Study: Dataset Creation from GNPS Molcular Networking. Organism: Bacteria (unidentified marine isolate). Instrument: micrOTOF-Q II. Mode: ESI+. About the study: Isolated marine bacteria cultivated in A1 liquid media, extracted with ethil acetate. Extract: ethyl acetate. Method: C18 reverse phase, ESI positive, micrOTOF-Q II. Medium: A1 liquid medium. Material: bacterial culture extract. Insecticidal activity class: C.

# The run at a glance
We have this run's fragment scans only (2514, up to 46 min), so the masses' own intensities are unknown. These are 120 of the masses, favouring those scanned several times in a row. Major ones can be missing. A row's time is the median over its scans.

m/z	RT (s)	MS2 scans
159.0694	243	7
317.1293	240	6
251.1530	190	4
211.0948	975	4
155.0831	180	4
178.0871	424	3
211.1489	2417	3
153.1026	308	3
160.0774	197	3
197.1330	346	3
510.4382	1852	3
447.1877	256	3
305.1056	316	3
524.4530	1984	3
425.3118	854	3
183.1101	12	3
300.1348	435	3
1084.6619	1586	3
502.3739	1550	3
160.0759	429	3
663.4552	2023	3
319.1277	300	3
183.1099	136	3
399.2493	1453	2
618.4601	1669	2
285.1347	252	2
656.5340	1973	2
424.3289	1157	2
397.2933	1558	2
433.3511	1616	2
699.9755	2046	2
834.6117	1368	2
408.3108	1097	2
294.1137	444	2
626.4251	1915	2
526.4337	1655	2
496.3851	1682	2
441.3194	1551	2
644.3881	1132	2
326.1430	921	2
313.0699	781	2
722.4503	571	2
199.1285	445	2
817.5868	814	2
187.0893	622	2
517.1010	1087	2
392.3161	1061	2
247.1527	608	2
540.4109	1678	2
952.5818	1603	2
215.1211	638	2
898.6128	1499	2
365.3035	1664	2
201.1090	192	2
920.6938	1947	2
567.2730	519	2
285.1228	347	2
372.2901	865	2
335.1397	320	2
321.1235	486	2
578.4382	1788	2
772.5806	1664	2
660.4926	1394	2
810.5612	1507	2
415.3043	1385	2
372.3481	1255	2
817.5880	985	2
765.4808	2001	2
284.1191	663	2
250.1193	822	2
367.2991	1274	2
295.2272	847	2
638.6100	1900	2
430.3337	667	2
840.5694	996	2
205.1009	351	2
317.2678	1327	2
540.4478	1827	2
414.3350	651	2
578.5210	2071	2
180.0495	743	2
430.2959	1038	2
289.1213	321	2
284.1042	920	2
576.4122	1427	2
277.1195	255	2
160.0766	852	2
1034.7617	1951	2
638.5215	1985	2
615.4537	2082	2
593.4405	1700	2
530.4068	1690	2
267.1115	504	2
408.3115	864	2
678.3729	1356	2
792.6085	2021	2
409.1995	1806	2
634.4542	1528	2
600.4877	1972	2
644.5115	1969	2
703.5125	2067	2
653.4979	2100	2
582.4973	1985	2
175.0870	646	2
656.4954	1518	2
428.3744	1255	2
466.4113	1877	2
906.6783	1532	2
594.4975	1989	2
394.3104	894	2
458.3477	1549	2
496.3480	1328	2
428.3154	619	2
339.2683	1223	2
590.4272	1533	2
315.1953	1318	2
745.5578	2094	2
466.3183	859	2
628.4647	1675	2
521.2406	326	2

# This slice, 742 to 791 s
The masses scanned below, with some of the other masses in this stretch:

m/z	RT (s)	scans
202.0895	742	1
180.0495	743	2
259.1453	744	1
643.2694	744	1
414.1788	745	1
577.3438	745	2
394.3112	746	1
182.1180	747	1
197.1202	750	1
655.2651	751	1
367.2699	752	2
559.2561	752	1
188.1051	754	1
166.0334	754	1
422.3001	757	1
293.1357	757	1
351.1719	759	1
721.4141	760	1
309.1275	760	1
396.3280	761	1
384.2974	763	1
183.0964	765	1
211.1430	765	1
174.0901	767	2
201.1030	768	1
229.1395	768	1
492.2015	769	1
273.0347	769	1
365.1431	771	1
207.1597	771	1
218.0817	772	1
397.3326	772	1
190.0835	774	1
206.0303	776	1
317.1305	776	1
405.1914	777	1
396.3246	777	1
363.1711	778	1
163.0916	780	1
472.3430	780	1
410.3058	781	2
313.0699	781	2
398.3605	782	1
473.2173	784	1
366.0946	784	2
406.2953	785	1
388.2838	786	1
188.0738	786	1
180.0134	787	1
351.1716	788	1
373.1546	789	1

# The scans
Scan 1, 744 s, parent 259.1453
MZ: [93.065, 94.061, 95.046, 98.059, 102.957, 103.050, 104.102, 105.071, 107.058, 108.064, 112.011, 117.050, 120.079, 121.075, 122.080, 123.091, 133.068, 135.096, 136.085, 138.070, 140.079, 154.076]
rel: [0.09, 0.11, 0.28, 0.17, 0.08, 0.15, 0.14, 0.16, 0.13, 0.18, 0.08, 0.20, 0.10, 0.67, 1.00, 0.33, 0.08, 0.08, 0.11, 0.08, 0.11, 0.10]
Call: Small ions: 123.091 C7H11N2+. No formula scored well. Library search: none.

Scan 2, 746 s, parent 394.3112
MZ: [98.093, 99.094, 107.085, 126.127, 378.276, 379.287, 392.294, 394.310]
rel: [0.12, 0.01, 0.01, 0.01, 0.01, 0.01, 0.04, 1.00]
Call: C27H40NO+; most likely C27H39NO as [M+H]+. No structure assigned.

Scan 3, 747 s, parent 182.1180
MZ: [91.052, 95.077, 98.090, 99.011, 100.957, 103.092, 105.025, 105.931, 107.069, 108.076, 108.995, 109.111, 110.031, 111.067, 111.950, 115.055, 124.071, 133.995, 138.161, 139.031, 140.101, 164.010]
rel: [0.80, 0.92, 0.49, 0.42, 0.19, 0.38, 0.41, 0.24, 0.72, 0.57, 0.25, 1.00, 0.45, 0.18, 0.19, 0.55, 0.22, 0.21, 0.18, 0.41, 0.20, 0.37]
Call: C10H16NO2+; most likely C10H15NO2 as [M+H]+. No structure assigned. Much of the strong signal is not assigned to this ion.

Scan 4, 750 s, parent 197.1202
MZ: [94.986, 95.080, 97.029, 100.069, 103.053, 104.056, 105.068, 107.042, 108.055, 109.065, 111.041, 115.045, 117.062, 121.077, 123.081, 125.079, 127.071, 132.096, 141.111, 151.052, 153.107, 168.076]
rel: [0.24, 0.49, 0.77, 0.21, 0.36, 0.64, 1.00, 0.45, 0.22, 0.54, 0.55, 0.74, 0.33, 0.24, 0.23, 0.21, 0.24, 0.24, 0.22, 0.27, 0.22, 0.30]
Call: No formula scored well. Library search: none.

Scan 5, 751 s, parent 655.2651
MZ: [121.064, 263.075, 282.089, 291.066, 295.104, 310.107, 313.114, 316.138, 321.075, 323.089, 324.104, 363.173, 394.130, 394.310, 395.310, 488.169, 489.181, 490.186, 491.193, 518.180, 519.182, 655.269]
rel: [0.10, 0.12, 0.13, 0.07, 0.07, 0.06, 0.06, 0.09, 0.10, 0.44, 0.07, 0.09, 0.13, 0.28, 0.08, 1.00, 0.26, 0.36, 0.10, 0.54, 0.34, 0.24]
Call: Best ion formula, uncertain: C37H39N2O9+.
Assigned peaks:
  121.064 C8H9O+
  263.075 C10H15O8+
  282.089 C20H12NO+
  295.104 C17H15N2O3+
  310.107 C18H16NO4+
  316.138 C14H22NO7+
  321.075 C19H13O5+
  323.089 C19H15O5+
  324.104 C15H18NO7+
  488.169 C28H26NO7+
  490.186 C28H28NO7+
  491.193 C31H27N2O4+
  518.180 C29H28NO8+
  655.269 precursor

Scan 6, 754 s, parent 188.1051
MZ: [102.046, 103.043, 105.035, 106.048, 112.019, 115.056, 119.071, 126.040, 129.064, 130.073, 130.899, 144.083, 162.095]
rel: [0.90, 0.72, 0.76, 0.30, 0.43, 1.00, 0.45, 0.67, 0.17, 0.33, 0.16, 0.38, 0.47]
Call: Best ion formula, uncertain: C10H15NNaO+. This ion alone may not settle the call. Much of the strong signal is not assigned to this ion.

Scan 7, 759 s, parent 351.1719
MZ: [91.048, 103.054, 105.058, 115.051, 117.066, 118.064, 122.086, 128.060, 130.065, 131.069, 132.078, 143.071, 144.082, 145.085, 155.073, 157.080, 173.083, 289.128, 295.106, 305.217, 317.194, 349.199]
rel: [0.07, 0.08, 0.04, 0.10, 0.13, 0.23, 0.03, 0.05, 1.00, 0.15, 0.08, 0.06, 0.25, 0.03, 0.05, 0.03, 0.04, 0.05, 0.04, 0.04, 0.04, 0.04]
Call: C21H23N2O3+; most likely C21H22N2O3 as [M+H]+. No structure assigned.
Possible structures for C21H22N2O3 [M+H]+ (probability):
  OCCc1c(C(c2c[nH]c3ccccc23)C(O)CO)[nH]c2ccccc12, p=0.43
  5,5-bis(1H-indol-3-yl)pentane-1,2,3-triol, OCC(O)C(O)CC(c1c[nH]c2ccccc12)c1c[nH]c2ccccc12, p=0.13
  not listed, p=0.44
Assigned peaks:
  103.054 C8H7+
  115.051 C4H7N2O2+
  117.066 C4H9N2O2+
  118.064 C8H8N+
  130.065 C9H8N+
  143.071 C7H11O3+

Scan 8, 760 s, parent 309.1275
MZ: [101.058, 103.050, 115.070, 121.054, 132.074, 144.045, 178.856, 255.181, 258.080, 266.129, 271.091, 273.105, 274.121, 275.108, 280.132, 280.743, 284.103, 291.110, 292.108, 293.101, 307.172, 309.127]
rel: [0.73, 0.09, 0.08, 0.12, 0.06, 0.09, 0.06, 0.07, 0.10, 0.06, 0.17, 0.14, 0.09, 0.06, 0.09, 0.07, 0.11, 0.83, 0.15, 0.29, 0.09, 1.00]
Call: Mass differences fit 2 H2O to 273.105. No formula scored well. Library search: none.

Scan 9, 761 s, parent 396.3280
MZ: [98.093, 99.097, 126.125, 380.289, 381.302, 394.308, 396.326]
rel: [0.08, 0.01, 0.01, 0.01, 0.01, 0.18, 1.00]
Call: The ion is C27H42NO+.

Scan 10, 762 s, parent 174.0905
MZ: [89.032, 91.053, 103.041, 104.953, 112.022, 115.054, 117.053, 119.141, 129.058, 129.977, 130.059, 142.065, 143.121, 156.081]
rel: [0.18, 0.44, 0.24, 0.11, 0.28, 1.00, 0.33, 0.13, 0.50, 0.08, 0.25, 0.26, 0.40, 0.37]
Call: Small ions: 156.081 C11H10N+, 142.065 C10H8N+, 115.054 C9H7+. No formula scored well. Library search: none.

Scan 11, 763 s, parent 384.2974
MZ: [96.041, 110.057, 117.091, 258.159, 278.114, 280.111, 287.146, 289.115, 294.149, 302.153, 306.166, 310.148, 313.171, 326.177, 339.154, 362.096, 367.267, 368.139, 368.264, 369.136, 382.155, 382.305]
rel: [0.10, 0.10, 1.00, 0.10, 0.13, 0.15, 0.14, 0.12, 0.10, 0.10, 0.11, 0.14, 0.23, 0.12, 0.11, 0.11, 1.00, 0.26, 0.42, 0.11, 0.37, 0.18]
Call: Best ion formula, uncertain: C18H42NO7+.

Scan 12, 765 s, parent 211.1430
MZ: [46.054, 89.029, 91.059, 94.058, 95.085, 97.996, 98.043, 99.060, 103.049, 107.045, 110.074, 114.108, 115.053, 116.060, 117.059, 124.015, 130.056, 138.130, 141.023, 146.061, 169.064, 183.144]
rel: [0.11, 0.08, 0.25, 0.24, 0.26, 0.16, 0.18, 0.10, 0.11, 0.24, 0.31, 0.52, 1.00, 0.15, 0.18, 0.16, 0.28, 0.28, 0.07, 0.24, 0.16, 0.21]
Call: Small ions: 103.049 C3H7N2O2+, 95.085 C7H11+. No formula scored well. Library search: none.

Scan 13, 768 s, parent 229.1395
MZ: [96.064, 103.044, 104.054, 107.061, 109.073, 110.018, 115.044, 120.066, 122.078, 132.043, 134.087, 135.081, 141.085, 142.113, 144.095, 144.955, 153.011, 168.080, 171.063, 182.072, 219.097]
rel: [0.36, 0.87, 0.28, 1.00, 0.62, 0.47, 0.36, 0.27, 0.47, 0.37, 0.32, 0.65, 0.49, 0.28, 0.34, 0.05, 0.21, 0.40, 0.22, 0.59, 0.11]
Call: Formula candidates: C11H21N2OS+, score 0.09. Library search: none.

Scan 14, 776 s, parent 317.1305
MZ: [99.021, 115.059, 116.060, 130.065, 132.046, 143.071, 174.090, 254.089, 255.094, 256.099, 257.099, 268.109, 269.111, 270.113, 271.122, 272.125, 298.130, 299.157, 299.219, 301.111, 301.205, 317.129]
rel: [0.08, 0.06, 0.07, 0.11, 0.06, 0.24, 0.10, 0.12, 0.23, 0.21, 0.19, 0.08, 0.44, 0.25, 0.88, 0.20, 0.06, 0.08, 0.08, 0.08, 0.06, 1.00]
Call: C20H17N2O2+; most likely C20H16N2O2 as [M+H]+. No structure assigned.
Assigned peaks:
  130.065 C9H8N+
  174.090 C11H12NO+
  271.122 C19H15N2+ loss of CH2O2
  317.129 precursor

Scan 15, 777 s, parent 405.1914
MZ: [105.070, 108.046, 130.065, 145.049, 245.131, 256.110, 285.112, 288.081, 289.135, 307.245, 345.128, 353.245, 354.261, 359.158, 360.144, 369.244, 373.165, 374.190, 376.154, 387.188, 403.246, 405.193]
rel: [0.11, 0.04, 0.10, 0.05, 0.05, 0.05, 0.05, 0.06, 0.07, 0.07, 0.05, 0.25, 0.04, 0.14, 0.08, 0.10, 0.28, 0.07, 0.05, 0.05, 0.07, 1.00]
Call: Small ions: 130.065 C9H8N+, 105.070 C8H9+. Possible markers: 130.065 (indole methylene). No formula scored well. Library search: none.

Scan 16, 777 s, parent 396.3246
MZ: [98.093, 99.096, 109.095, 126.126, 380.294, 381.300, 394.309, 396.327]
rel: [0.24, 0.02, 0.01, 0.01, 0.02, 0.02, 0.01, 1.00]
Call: Best ion formula, uncertain: C27H42NO+. This scan alone may not settle the call.

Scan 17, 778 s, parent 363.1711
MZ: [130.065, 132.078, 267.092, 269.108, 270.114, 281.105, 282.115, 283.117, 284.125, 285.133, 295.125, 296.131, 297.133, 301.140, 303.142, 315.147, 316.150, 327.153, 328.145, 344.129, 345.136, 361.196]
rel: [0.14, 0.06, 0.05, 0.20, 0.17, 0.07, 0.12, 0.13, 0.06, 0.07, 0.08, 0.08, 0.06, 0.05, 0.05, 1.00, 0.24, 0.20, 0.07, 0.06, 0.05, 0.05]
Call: Small ions: 130.065 C9H8N+. Formula candidates: C22H23N2O3+, score 0.18. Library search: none.

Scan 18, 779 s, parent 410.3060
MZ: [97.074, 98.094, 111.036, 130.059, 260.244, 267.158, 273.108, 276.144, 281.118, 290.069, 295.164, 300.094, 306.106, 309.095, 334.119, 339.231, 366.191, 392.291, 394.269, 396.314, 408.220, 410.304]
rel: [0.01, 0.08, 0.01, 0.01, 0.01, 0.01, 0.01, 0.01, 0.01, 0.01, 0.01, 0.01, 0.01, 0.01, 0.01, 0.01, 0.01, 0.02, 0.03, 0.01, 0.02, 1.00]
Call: Best ion formula, uncertain: C27H40NO2+. This scan alone may not settle the call.

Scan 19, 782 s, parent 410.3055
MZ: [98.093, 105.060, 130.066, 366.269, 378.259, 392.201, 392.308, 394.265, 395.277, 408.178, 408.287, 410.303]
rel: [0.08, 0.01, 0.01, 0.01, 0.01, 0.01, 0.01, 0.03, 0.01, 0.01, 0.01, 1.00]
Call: Best ion formula, uncertain: C27H40NO2+. This scan alone may not settle the call.

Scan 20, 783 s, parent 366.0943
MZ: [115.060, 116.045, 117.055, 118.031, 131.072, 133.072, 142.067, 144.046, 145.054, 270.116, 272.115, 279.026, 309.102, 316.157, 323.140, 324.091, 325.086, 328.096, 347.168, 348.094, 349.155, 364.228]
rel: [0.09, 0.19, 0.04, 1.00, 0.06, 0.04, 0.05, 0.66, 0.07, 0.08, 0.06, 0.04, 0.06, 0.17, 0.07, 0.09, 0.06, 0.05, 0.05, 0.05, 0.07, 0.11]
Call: Formula C16H16FN3O4S ([M+H]+), rings plus double bonds: 10. No structure assigned.
Assigned peaks:
  116.045 C3H6N3O2+
  117.055 C5H9O3+
  118.031 C4H8NOS+

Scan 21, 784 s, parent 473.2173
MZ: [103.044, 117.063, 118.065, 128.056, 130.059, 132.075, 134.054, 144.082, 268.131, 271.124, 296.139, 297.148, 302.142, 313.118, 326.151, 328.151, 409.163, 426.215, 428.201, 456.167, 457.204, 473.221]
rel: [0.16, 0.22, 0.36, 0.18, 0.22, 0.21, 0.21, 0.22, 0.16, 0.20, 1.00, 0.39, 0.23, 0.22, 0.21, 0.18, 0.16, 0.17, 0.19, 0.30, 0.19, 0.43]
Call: Small ions: 118.065 C8H8N+. No formula scored well. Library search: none.

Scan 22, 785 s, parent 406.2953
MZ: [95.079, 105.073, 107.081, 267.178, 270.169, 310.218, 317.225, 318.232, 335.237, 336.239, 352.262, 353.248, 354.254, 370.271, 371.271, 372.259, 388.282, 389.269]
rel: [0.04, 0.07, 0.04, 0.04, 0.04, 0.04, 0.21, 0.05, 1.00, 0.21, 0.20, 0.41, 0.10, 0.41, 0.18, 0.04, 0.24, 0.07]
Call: Best ion formula, uncertain: C24H40NO4+.
Possible structures for C24H39NO4 [M+H]+ (probability):
  CC(CCC(N)=O)C1CCC2C3C(=O)CC4CC(O)CCC4(C)C3CC(O)C12C (in silico), p=0.18
  not listed, p=0.82
Assigned peaks:
  317.225 C24H29+
  335.237 C24H31O+
  352.262 C24H34NO+ loss of 3 H2O
  353.248 C24H33O2+ loss of 2 H2O + NH3
  370.271 C24H36NO2+ loss of 2 H2O
  388.282 C24H38NO3+ loss of H2O
  389.269 C24H37O4+ loss of NH3

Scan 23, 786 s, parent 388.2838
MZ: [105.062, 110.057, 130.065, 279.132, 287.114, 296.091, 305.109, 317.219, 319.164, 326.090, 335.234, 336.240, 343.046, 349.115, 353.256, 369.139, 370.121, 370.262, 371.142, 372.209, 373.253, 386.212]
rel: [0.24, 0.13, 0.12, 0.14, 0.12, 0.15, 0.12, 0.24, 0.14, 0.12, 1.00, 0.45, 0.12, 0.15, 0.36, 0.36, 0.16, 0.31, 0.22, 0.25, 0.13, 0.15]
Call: Best ion formula, uncertain: C24H38NO3+. This scan alone may not settle the call.

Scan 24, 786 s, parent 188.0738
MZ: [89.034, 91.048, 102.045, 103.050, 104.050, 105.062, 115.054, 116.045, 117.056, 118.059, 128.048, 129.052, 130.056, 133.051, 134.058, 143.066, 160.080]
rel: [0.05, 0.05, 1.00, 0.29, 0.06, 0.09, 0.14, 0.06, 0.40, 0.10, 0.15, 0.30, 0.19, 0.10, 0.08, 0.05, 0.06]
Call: Formula candidates: C8H14NO2S+, score 0.14. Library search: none.

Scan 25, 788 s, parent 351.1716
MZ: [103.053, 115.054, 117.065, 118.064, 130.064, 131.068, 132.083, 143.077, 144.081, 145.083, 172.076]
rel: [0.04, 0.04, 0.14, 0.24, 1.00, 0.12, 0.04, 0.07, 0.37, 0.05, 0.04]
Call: Best ion formula, uncertain: C21H23N2O3+.
Possible structures for C21H22N2O3 [M+H]+ (probability):
  OCCc1c(C(c2c[nH]c3ccccc23)C(O)CO)[nH]c2ccccc12, p=0.21
  5,5-bis(1H-indol-3-yl)pentane-1,2,3-triol, OCC(O)C(O)CC(c1c[nH]c2ccccc12)c1c[nH]c2ccccc12, p=0.03
  not listed, p=0.76
Assigned peaks:
  103.053 C8H7+
  115.054 C9H7+
  117.065 C4H9N2O2+
  118.064 C8H8N+
  130.064 C9H8N+
  144.081 C10H10N+

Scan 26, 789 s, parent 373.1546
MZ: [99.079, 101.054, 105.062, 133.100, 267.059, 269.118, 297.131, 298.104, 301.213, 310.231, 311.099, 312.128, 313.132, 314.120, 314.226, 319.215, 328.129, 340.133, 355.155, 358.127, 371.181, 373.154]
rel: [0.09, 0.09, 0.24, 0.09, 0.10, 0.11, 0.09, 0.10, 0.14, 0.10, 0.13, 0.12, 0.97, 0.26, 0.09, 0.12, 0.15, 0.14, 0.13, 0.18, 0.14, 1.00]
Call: Mass differences fit CH3NO to 328.129, C2H4O2 to 313.132. No formula scored well. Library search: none.

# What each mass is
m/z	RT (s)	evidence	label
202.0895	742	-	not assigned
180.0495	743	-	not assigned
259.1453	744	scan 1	not assigned
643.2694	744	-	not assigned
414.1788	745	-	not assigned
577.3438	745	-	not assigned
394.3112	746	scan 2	probably C27H39NO [M+H]+
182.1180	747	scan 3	probably C10H15NO2 [M+H]+ (the spectrum may be mixed)
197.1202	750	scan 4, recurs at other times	not assigned (perhaps background, or a peak's tail)
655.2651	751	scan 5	tentatively C37H39N2O9+
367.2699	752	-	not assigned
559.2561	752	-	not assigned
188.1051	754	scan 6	tentatively C10H15NNaO+ (the spectrum may be mixed)
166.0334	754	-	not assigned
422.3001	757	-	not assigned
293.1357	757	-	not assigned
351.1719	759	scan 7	probably C21H22N2O3 [M+H]+
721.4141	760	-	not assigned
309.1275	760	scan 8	not assigned
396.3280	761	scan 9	probably C27H42NO+
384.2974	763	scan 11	tentatively C18H42NO7+
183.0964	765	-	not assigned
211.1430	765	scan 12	not assigned
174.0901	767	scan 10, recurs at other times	not assigned (perhaps background, or a peak's tail)
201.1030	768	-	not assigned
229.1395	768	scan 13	not assigned
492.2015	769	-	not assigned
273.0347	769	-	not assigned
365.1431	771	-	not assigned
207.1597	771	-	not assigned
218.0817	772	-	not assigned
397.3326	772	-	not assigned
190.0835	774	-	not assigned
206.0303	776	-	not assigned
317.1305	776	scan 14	probably C20H16N2O2 [M+H]+
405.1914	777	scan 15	not assigned
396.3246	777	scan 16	tentatively C27H42NO+
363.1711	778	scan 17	not assigned
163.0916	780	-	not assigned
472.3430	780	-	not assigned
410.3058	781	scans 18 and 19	tentatively C27H40NO2+
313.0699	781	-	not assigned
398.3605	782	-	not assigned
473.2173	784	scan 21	not assigned
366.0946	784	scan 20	probably C16H16FN3O4S [M+H]+
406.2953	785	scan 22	tentatively C24H40NO4+
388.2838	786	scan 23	tentatively C24H38NO3+
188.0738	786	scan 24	not assigned
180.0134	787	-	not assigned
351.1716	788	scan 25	tentatively C21H23N2O3+
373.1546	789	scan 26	not assigned